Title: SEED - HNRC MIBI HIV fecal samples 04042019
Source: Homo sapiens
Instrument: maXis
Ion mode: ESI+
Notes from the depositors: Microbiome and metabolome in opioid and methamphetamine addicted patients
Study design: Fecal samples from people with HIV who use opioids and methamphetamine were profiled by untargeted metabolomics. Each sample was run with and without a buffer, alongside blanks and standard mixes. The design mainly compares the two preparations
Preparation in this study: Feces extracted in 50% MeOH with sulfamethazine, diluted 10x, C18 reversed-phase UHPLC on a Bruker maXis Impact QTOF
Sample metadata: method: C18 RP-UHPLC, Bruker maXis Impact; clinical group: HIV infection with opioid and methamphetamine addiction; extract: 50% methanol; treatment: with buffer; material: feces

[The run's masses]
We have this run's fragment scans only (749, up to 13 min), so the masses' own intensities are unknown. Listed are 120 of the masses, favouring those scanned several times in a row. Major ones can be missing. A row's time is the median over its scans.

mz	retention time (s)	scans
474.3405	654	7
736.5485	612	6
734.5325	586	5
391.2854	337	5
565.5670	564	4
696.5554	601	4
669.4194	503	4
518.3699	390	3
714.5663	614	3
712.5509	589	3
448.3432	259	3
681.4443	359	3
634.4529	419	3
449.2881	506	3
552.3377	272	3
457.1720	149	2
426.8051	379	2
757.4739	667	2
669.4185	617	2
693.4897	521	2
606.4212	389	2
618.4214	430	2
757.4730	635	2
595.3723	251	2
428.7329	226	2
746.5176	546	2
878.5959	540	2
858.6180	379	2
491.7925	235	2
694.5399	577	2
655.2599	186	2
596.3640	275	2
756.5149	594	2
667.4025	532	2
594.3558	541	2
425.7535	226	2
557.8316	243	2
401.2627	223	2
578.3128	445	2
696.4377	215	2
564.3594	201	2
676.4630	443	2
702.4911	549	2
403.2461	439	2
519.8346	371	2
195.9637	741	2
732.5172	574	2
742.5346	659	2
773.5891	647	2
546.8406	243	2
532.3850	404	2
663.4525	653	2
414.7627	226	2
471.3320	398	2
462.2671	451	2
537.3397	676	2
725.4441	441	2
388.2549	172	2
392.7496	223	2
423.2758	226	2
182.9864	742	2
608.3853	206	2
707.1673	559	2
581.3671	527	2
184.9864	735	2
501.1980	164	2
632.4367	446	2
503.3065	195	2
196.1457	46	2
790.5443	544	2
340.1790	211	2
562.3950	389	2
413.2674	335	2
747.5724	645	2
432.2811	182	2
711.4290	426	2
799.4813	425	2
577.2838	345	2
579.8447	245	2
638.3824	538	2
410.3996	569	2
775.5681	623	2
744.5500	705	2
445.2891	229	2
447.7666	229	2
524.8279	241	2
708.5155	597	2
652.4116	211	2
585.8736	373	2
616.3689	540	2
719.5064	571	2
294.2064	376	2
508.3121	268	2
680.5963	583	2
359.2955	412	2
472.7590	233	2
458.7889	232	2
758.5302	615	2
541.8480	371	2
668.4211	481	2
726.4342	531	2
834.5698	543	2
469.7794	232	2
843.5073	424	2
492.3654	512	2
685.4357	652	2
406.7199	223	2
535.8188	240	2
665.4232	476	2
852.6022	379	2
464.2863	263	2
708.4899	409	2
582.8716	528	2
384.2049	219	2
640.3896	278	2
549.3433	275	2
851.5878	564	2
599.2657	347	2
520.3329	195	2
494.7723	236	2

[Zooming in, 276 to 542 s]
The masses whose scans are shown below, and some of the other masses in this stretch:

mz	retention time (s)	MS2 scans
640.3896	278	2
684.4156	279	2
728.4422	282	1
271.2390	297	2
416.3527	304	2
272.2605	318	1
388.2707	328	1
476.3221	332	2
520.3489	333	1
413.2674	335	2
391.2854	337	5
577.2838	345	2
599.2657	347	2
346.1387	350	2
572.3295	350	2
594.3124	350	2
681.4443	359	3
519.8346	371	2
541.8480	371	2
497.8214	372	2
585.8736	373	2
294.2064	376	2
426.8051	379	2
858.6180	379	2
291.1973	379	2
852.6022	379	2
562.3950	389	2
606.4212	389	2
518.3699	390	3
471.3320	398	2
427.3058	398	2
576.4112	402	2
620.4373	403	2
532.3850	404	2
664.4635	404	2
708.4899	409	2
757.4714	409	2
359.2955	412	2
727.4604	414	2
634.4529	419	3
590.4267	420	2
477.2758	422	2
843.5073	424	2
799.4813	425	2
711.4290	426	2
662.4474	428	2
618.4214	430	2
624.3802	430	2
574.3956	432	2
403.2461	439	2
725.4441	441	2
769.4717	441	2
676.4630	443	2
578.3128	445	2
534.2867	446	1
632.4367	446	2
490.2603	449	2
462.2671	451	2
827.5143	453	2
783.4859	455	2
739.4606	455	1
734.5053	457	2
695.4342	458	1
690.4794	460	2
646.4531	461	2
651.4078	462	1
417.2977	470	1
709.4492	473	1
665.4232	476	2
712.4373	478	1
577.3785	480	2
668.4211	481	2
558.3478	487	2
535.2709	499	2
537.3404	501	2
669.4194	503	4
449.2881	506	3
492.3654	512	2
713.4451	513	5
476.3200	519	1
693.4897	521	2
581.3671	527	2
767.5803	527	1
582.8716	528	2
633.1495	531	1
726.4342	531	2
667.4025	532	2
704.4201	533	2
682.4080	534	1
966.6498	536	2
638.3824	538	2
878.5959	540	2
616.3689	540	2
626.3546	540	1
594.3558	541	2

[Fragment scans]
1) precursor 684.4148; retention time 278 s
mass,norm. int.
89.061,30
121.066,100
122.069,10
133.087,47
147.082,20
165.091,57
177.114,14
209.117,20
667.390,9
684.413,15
[M+NH4]+ of C32H58O14; best candidate, uncertain: OCCOCCOCCOCCOCCOCCOCCOCCOCCOCCOCCOCCOCCOc1ccccc1. Estimated probability 0.58. Class: Phenol ethers.
Assigned peaks: m/z 89.061 C4H9O2+ | m/z 121.066 C8H9O+ | m/z 147.082 C10H11O+ | m/z 165.091 C10H13O2+ | m/z 177.114 C8H17O4+ | m/z 209.117 C12H17O3+ | m/z 667.390 C32H59O14+ (NH3 lost) | m/z 684.413 C32H62NO14+ (precursor)
Possible structures for C32H58O14 [M+NH4]+ (probability): OCCOCCOCCOCCOCCOCCOCCOCCOCCOCCOCCOCCOCCOc1ccccc1 (0.58) | something else (0.42)

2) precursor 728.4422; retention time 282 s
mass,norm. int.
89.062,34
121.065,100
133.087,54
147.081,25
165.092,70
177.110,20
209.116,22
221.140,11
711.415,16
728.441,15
[M+NH4]+ of C34H62O15; best candidate, uncertain: OCCOCCOCCOCCOCCOCCOCCOCCOCCOCCOCCOCCOCCOCCOc1ccccc1. Estimated probability 0.66. Class: Phenol ethers.
Assigned peaks: m/z 121.065 C8H9O+ | m/z 147.081 C10H11O+ | m/z 165.092 C10H13O2+ | m/z 221.140 C10H21O5+ | m/z 711.415 C34H63O15+ (NH3 lost) | m/z 728.441 C34H66NO15+ (precursor)
Possible structures for C34H62O15 [M+NH4]+ (probability): OCCOCCOCCOCCOCCOCCOCCOCCOCCOCCOCCOCCOCCOCCOc1ccccc1 (0.66) | something else (0.34)

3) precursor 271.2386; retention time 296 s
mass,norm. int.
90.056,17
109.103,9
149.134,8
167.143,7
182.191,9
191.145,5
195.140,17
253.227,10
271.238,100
Ion formula probably C15H31N2O2+.

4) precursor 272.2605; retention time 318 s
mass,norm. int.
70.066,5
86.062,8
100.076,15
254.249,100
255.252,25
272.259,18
Likely formula C16H33NO2 ([M+H]+, ion C16H34NO2+). Estimated probability 0.81.
Assigned peaks: m/z 70.066 C4H8N+ | m/z 100.076 C5H10NO+ (C11H24O lost) | m/z 254.249 C16H32NO+ (H2O lost) | m/z 272.259 C16H34NO2+ (precursor)
Possible structures for C16H33NO2 [M+H]+ (probability): CCCCCCCCCCCCN1CCOC(O)C1 (in silico) (0.11) | something else (0.89)

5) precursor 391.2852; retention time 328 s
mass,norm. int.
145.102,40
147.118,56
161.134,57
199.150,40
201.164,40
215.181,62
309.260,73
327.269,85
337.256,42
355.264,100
12-Ketolithocholic acid, C24H38O4, [M+H]+, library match (level 2). SMILES CC(CCC(=O)O)C1CCC2C3CCC4CC(O)CCC4(C)C3CC(=O)C12C. (Steroids and steroid derivatives).
Assigned peaks: m/z 145.102 C11H13+ | m/z 147.118 C11H15+ | m/z 161.134 C12H17+ | m/z 199.150 C15H19+ (C9H20O4 lost) | m/z 201.164 C15H21+ (C9H18O4 lost) | m/z 215.181 C16H23+ (C8H16O4 lost) | m/z 309.260 C23H33+ | m/z 327.269 C23H35O+ (CH2O2 + H2O lost) | m/z 337.256 C24H33O+ (3 H2O lost) | m/z 355.264 C24H35O2+ (2 H2O lost)

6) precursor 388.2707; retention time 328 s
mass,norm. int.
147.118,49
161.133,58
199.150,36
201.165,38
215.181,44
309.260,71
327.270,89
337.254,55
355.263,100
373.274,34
Fragments with one fitting formula: 161.133 C12H17+, 147.118 C11H15+. Formula: undetermined. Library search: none.

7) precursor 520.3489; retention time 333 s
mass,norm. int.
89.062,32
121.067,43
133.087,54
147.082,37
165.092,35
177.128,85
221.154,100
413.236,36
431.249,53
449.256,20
Likely formula C26H46O9 ([M+NH4]+, ion C26H50NO9+). A better scan would help confirm this. Estimated probability 0.75.
Assigned peaks: m/z 147.082 C10H11O+ | m/z 165.092 C10H13O2+ | m/z 177.128 C12H17O+ | m/z 221.154 C14H21O2+
Possible structures for C26H46O9 [M+NH4]+ (probability): CC(C)(C)c1ccc(OCCOCCOCCOCCOCCOCCOCCOCCO)cc1 (in silico) (0.10) | something else (0.90)

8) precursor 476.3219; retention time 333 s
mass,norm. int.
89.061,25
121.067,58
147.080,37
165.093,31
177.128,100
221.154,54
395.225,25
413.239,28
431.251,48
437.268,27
Likely formula C24H42O8 ([M+NH4]+, ion C24H46NO8+).

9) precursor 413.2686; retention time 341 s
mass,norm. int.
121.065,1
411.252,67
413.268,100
This mass peaks at the same time as that of scan 5, and together they fit one molecule, C24H38O4, as [M+H]+ there and [M+Na]+ here. That would make the ion C24H38NaO4+.

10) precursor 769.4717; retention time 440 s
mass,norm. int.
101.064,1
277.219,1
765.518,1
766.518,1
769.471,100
The ion is C39H70NaO13+. Another ion of the same compound would help confirm this.

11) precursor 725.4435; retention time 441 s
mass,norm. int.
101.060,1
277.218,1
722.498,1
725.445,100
Ion formula probably C43H67O5P2+. A better scan would help confirm this. Estimated probability 0.79.
Assigned peaks: m/z 101.060 C5H9O2+ | m/z 277.218 C18H29O2+ | m/z 725.445 C43H67O5P2+ (precursor)

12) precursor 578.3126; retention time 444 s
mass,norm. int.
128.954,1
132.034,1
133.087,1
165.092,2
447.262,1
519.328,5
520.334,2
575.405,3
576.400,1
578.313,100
Ion formula probably C29H49NNaO7S+. Another ion of the same compound would help confirm this.

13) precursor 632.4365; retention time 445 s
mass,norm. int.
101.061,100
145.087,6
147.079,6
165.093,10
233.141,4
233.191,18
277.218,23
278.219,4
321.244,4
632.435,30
Likely formula C33H58O10 ([M+NH4]+, ion C33H62NO10+). Estimated probability 0.99.
Assigned peaks: m/z 101.061 C5H9O2+ | m/z 145.087 C7H13O3+ | m/z 165.093 C10H13O2+ | m/z 233.141 C11H21O5+ | m/z 233.191 C16H25O+ | m/z 277.218 C18H29O2+ | m/z 321.244 C20H33O3+ | m/z 632.435 C33H62NO10+ (precursor)
Possible structures for C33H58O10 [M+NH4]+ (probability): CCC(=O)OCCOCCOCCOCCOCCOCCOCCOCCOc1ccc(C(C)(C)CC(C)(C)C)cc1 (in silico) (0.08) | CCCCCCCCc1ccc(OCCOCCOCCOCCOCCOCCOCCOCCC(=O)OCC)cc1 (0.03) | something else (0.89)

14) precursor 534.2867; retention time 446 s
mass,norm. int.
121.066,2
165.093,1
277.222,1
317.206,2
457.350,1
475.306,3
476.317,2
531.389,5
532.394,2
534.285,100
Ion formula probably C27H45NNaO6S+. Estimated probability 0.73.
Assigned peaks: m/z 121.066 C8H9O+ | m/z 165.093 C10H13O2+ | m/z 277.222 C15H33O2S+ | m/z 475.306 C26H44NaO6+ (CHNS lost) | m/z 476.317 C26H45NaO6+• | m/z 534.285 C27H45NNaO6S+ (precursor)

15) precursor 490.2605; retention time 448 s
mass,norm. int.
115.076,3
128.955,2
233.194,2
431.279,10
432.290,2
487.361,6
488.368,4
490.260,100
Ion formula probably C25H41NNaO5S+. Another ion of the same compound would help confirm this. Estimated probability 0.68.
Assigned peaks: m/z 115.076 C6H11O2+ | m/z 233.194 C13H29OS+ | m/z 431.279 C24H40NaO5+ (CHNS lost) | m/z 432.290 C24H41NaO5+• | m/z 490.260 C25H41NNaO5S+ (precursor)

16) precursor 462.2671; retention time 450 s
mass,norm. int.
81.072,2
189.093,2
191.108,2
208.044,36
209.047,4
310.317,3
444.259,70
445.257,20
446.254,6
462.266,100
Mass differences fit H2O to 444.259. Ranked ion formulas (unconfirmed): C20H41NNaO9+ 0.53; C26H40NO4S+ 0.47. Top candidate: [M+Na]+ of C20H41NO9. Under C20H41NNaO9+: assigned ions: 444.259 C20H39NNaO8+, 208.044 C4H11NNaO7+. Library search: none.

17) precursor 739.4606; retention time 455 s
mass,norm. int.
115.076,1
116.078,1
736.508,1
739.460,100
The ion is C38H68NaO12+. Another ion of the same compound would help confirm this.

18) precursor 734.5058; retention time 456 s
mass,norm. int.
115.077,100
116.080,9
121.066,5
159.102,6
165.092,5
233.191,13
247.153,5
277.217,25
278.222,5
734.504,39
[M+NH4]+ of C38H68O12; best candidate, uncertain: CCCCCCCCc1ccc(OCCOCCOCCOCCOCCOCCOCCOCCOCCOCCOC(=O)CCC)cc1. Estimated probability 0.60. Class: Phenol ethers.
Assigned peaks: m/z 115.077 C6H11O2+ | m/z 121.066 C8H9O+ | m/z 159.102 C8H15O3+ | m/z 165.092 C10H13O2+ | m/z 233.191 C16H25O+ | m/z 277.217 C18H29O2+ | m/z 734.504 C38H72NO12+ (precursor)
Possible structures (probability): CCCCCCCCc1ccc(OCCOCCOCCOCCOCCOCCOCCOCCOCCOCCOC(=O)CCC)cc1 as [M+NH4]+ (0.60) | C=COCCOCCOCCOCCOCCOCCOCCOCCOCCOCCOCCOc1ccc(CCCCCCCC)cc1 as [M+NH4]+ (0.05) | CCCCCCCCc1ccc(OCCOCCOCCOCCOCCOCCOCCOCCOCCOCCOCCOCCN)cc1 as [M+H]+ (0.04) | CCCC(=O)OCCOCCOCCOCCOCCOCCOCCOCCOCCOCCOc1ccc(C(C)(C)CC(C)(C)C)cc1 as [M+NH4]+ (in silico) (0.03) | something else (0.28)

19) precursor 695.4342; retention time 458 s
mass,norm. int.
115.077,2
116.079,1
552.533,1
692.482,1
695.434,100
The ion is C36H64NaO11+. Another ion of the same compound would help confirm this.

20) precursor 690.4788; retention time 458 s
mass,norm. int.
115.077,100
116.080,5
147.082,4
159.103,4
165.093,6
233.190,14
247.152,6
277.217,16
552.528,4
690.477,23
[M+NH4]+ of C36H64O11; best candidate, uncertain: CCCCCCCCc1ccc(OCCOCCOCCOCCOCCOCCOCCOCCOCCOC(=O)CCC)cc1. Estimated probability 0.62.
Assigned peaks: m/z 115.077 C6H11O2+ | m/z 147.082 C10H11O+ | m/z 165.093 C10H13O2+ | m/z 233.190 C16H25O+ | m/z 277.217 C18H29O2+ | m/z 690.477 C36H68NO11+ (precursor)
Possible structures (probability): CCCCCCCCc1ccc(OCCOCCOCCOCCOCCOCCOCCOCCOCCOC(=O)CCC)cc1 as [M+NH4]+ (0.62) | C=COCCOCCOCCOCCOCCOCCOCCOCCOCCOCCOc1ccc(CCCCCCCC)cc1 as [M+NH4]+ (0.06) | CCCCCCCCc1ccc(OCCOCCOCCOCCOCCOCCOCCOCCOCCOCCOCCN)cc1 as [M+H]+ (0.05) | something else (0.27)

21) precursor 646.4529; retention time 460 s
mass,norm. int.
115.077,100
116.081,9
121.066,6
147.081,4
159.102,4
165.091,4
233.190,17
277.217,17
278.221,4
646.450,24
[M+NH4]+ of C34H60O10; best candidate, uncertain: CCCCCCCCc1ccc(OCCOCCOCCOCCOCCOCCOCCOCCOC(=O)CCC)cc1. Estimated probability 0.69. Class: Benzene and substituted derivatives.
Assigned peaks: m/z 115.077 C6H11O2+ | m/z 121.066 C8H9O+ | m/z 159.102 C8H15O3+ | m/z 165.091 C10H13O2+ | m/z 233.190 C16H25O+ | m/z 277.217 C18H29O2+ | m/z 646.450 C34H64NO10+ (precursor)
Possible structures (probability): CCCCCCCCc1ccc(OCCOCCOCCOCCOCCOCCOCCOCCOC(=O)CCC)cc1 as [M+NH4]+ (0.69) | CCCCCCCCc1ccc(OCCOCCOCCOCCOCCOCCOCCOCCOCCOCCN)cc1 as [M+H]+ (0.05) | C=COCCOCCOCCOCCOCCOCCOCCOCCOCCOc1ccc(CCCCCCCC)cc1 as [M+NH4]+ (0.05) | something else (0.21)

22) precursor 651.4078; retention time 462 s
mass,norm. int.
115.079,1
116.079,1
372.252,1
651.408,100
Comes out with scan 21, and the two masses fit one molecule, C34H60O10, as [M+NH4]+ there and [M+Na]+ here. That would make the ion C34H60NaO10+.

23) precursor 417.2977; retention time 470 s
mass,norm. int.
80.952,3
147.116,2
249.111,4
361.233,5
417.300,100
Ion formula probably C24H42NaO4+. Another ion of the same compound would help confirm this.

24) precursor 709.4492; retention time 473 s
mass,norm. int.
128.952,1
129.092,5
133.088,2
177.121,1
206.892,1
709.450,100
The ion is C37H66NaO11+. Another ion of the same compound would help confirm this.

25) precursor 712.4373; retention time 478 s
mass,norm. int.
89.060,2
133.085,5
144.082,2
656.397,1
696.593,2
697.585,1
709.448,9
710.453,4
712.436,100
Fragments with one fitting formula: 144.082 C10H10N+, 89.060 C4H9O2+. Formula: undetermined. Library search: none.

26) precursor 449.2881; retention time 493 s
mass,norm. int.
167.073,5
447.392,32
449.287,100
Ion formula probably C24H42NaO6+. Another ion of the same compound would help confirm this.

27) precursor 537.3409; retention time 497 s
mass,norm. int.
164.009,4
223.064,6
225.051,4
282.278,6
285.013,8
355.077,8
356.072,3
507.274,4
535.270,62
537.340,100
Ion formula probably C28H50NaO8+. Another ion of the same compound would help confirm this.

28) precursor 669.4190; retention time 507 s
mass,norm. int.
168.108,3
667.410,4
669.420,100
Ion formula probably C34H62NaO11+. Another ion of the same compound would help confirm this.

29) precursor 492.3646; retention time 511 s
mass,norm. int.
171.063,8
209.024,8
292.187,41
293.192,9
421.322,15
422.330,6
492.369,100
Ion formula probably C27H51NNaO5+. A better scan would help confirm this.

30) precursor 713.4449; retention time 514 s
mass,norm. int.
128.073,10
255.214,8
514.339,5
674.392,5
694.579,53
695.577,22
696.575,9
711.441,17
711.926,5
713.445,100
Ion formula probably C36H66NaO12+. Another ion of the same compound would help confirm this. Some main peaks are unassigned, so the spectrum may be mixed.

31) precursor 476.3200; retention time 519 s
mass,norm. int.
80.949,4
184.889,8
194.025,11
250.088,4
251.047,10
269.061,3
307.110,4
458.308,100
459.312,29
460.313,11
Ion formula probably C28H46NO3S+. Estimated probability 0.53.
Assigned peaks: m/z 458.308 C28H44NO2S+ (H2O lost)

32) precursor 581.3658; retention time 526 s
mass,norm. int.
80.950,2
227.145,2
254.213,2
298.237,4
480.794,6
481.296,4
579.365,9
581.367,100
Ion formula probably C40H45N4+. A better scan would help confirm this.

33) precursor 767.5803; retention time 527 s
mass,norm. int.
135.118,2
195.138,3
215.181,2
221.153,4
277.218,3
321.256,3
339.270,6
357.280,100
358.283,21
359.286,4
Likely formula C48H78O7 ([M+H]+, ion C48H79O7+). Estimated probability 0.89. Class: Steroids and steroid derivatives.
Assigned peaks: m/z 339.270 C24H35O+ | m/z 357.280 C24H37O2+
Possible structures for C48H78O7 [M+H]+ (probability): CC(CCC(=O)OC1CCC2(C)C(C1)CC(O)C1C2CCC2(C)C(C(C)CCC(=O)O)CCC12)C1CCC2C3C(O)CC4CC(O)CCC4(C)C3CCC12C (0.12) | CC(CCC(=O)OC1CCC2(C)C(CCC3C2CC(O)C2(C)C(C(C)CCC(=O)O)CCC32)C1)C1CCC2C3CCC4CC(O)CCC4(C)C3CC(O)C12C (0.08) | CC(CCC(=O)O)C1CCC2C3C(O)CC4CC(OC(=O)CCC(C)C5CCC6C7CCC8CC(O)CCC8(C)C7CC(O)C56C)CCC4(C)C3CCC12C (0.03) | CC(CCC(=O)OC1CCC2(C)C(C1)CC(O)C1C2CCC2(C)C(C(C)CCC(=O)O)CCC12)C1CCC2C3CC(O)C4CC(O)CCC4(C)C3CCC12C (0.03) | CC(CCC(=O)OC1CC2CC(O)CCC2(C)C2CCC3(C)C(C(C)CCC(=O)O)CCC3C12)C1CCC2C3C(O)CC4CC(O)CCC4(C)C3CCC12C (0.03) | something else (0.71)

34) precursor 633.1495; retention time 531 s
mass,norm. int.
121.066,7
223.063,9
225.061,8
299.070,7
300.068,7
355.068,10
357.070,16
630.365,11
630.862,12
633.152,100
Reads as siloxane background ion. A better scan would help confirm this. Estimated probability 0.93.

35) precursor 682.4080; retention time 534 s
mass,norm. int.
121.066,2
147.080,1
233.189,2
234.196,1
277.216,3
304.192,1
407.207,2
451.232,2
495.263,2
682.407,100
Fragments with one fitting formula: 121.066 C8H9O+. Formula: undetermined. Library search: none.

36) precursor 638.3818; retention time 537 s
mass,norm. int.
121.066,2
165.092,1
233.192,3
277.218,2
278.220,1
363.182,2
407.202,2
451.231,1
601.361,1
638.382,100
Fragments with one fitting formula: 121.066 C8H9O+. Formula: undetermined. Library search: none.

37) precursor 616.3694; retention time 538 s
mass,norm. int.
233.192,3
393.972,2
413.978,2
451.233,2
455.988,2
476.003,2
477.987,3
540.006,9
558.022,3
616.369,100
Formula: undetermined. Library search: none.

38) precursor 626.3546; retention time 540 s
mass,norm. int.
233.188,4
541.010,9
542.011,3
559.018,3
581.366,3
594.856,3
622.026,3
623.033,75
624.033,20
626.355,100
Ion formula probably C32H52NO11+. A better scan would help confirm this.

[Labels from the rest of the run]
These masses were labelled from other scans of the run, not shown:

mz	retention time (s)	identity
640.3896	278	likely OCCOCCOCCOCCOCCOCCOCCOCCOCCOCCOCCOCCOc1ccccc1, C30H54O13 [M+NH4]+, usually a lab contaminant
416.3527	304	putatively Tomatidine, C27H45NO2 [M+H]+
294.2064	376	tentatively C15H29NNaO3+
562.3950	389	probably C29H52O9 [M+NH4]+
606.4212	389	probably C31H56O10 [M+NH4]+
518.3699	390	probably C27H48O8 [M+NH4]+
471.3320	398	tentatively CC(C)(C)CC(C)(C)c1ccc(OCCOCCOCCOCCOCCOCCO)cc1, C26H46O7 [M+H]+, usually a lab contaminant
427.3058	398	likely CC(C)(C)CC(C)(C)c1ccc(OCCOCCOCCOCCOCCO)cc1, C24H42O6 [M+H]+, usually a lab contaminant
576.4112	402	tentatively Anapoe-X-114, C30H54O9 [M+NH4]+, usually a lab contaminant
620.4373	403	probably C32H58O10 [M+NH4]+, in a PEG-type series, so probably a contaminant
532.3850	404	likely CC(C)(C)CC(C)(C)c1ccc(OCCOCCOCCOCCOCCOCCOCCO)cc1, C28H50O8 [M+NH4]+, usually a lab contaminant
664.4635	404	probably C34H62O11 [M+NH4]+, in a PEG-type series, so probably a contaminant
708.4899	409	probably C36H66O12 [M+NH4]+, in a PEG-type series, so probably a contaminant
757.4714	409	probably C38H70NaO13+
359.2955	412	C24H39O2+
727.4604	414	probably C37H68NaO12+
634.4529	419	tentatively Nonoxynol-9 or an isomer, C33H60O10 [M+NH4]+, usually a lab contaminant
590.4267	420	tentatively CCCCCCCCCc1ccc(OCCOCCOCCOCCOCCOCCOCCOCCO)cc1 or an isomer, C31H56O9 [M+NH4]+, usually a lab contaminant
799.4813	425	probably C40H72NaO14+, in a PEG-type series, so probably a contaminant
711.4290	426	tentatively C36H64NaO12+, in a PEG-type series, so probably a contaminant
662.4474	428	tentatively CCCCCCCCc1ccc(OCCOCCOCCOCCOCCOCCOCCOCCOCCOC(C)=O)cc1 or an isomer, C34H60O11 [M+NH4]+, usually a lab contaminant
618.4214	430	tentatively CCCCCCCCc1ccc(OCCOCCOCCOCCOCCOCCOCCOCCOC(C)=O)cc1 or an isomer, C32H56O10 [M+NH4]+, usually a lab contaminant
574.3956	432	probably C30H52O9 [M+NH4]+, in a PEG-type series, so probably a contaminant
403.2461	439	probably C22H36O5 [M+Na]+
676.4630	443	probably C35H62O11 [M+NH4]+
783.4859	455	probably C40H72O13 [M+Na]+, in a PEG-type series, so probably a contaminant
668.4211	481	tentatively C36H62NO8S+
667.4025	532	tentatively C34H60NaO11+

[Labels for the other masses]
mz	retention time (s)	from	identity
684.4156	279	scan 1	tentatively OCCOCCOCCOCCOCCOCCOCCOCCOCCOCCOCCOCCOCCOc1ccccc1, C32H58O14 [M+NH4]+, usually a lab contaminant
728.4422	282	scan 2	tentatively OCCOCCOCCOCCOCCOCCOCCOCCOCCOCCOCCOCCOCCOCCOc1ccccc1, C34H62O15 [M+NH4]+, usually a lab contaminant
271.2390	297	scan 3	tentatively C15H31N2O2+
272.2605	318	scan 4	probably C16H33NO2 [M+H]+
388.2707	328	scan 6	not assigned
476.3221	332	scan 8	probably C24H42O8 [M+NH4]+, in a PEG-type series, so probably a contaminant
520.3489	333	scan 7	probably C26H46O9 [M+NH4]+, in a PEG-type series, so probably a contaminant
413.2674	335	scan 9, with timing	probably [M+Na]+ of the molecule that gives 391.2854 (putatively 12-Ketolithocholic acid)
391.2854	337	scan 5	putatively 12-Ketolithocholic acid, C24H38O4 [M+H]+
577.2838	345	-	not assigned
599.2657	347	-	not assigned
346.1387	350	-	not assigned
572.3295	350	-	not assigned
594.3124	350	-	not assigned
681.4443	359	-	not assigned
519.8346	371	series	likely an ethoxylated polymer, one of a series with steps of C2H4O
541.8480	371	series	likely an ethoxylated polymer, one of a series with steps of C2H4O
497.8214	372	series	likely an ethoxylated polymer, one of a series with steps of C2H4O
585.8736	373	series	likely an ethoxylated polymer, one of a series with steps of C2H4O
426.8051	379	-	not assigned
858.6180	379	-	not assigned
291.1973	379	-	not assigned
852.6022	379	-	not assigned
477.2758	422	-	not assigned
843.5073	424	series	likely an ethoxylated polymer, one of a series with steps of C2H4O
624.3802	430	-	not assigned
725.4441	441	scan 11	tentatively C43H67O5P2+
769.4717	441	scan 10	probably C39H70NaO13+
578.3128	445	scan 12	tentatively C29H49NNaO7S+
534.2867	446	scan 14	tentatively C27H45NNaO6S+
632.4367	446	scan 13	probably C33H58O10 [M+NH4]+
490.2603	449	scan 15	tentatively C25H41NNaO5S+
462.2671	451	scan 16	not assigned
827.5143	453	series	likely an ethoxylated polymer, one of a series with steps of C2H4O
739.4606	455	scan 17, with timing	probably [M+Na]+ of the molecule that gives 734.5053 (C38H68O12), usually a lab contaminant
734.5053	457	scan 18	tentatively CCCCCCCCc1ccc(OCCOCCOCCOCCOCCOCCOCCOCCOCCOCCOC(=O)CCC)cc1, C38H68O12 [M+NH4]+, usually a lab contaminant
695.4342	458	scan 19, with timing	probably [M+Na]+ of the molecule that gives 690.4794 (C36H64O11), usually a lab contaminant
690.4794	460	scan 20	tentatively CCCCCCCCc1ccc(OCCOCCOCCOCCOCCOCCOCCOCCOCCOC(=O)CCC)cc1, C36H64O11 [M+NH4]+, usually a lab contaminant
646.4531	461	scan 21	tentatively CCCCCCCCc1ccc(OCCOCCOCCOCCOCCOCCOCCOCCOC(=O)CCC)cc1, C34H60O10 [M+NH4]+, usually a lab contaminant
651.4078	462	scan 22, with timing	probably [M+Na]+ of the molecule that gives 646.4531 (C34H60O10), usually a lab contaminant
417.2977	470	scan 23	tentatively C24H42NaO4+
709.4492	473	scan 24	probably C37H66NaO11+
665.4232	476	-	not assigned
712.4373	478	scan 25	not assigned
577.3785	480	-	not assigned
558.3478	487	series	likely an ethoxylated polymer, one of a series with steps of C2H4O
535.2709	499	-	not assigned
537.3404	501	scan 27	tentatively C28H50NaO8+
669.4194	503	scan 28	tentatively C34H62NaO11+
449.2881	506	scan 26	tentatively C24H42NaO6+
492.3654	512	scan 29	tentatively C27H51NNaO5+
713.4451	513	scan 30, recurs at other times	tentatively C36H66NaO12+ (the spectrum may be mixed) (perhaps background, or a peak's tail)
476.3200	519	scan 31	tentatively C28H46NO3S+
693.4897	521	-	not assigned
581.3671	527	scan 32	tentatively C40H45N4+
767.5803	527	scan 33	probably C48H78O7 [M+H]+
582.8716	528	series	likely an ethoxylated polymer, one of a series with steps of C2H4O
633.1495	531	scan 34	probably a siloxane background ion
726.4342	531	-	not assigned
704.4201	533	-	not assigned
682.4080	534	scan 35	not assigned
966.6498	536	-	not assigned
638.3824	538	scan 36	not assigned
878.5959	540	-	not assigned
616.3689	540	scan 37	not assigned
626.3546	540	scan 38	tentatively C32H52NO11+, in a PEG-type series, so probably a contaminant
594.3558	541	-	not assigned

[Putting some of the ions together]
- At 337 s, 2 masses probably come from one molecule, putatively 12-Ketolithocholic acid (C24H38O4): 391.2854 [M+H]+ and 413.2674 [M+Na]+.
- At 457 s, 2 masses probably come from one molecule, tentatively CCCCCCCCc1ccc(OCCOCCOCCOCCOCCOCCOCCOCCOCCOCCOC(=O)CCC)cc1 (C38H68O12), usually a lab contaminant: 734.5053 [M+NH4]+ and 739.4606 [M+Na]+.
- At 460 s, 2 masses probably come from one molecule, tentatively CCCCCCCCc1ccc(OCCOCCOCCOCCOCCOCCOCCOCCOCCOC(=O)CCC)cc1 (C36H64O11), usually a lab contaminant: 690.4794 [M+NH4]+ and 695.4342 [M+Na]+.
- At 461 s, 2 masses probably come from one molecule, tentatively CCCCCCCCc1ccc(OCCOCCOCCOCCOCCOCCOCCOCCOC(=O)CCC)cc1 (C34H60O10), usually a lab contaminant: 646.4531 [M+NH4]+ and 651.4078 [M+Na]+.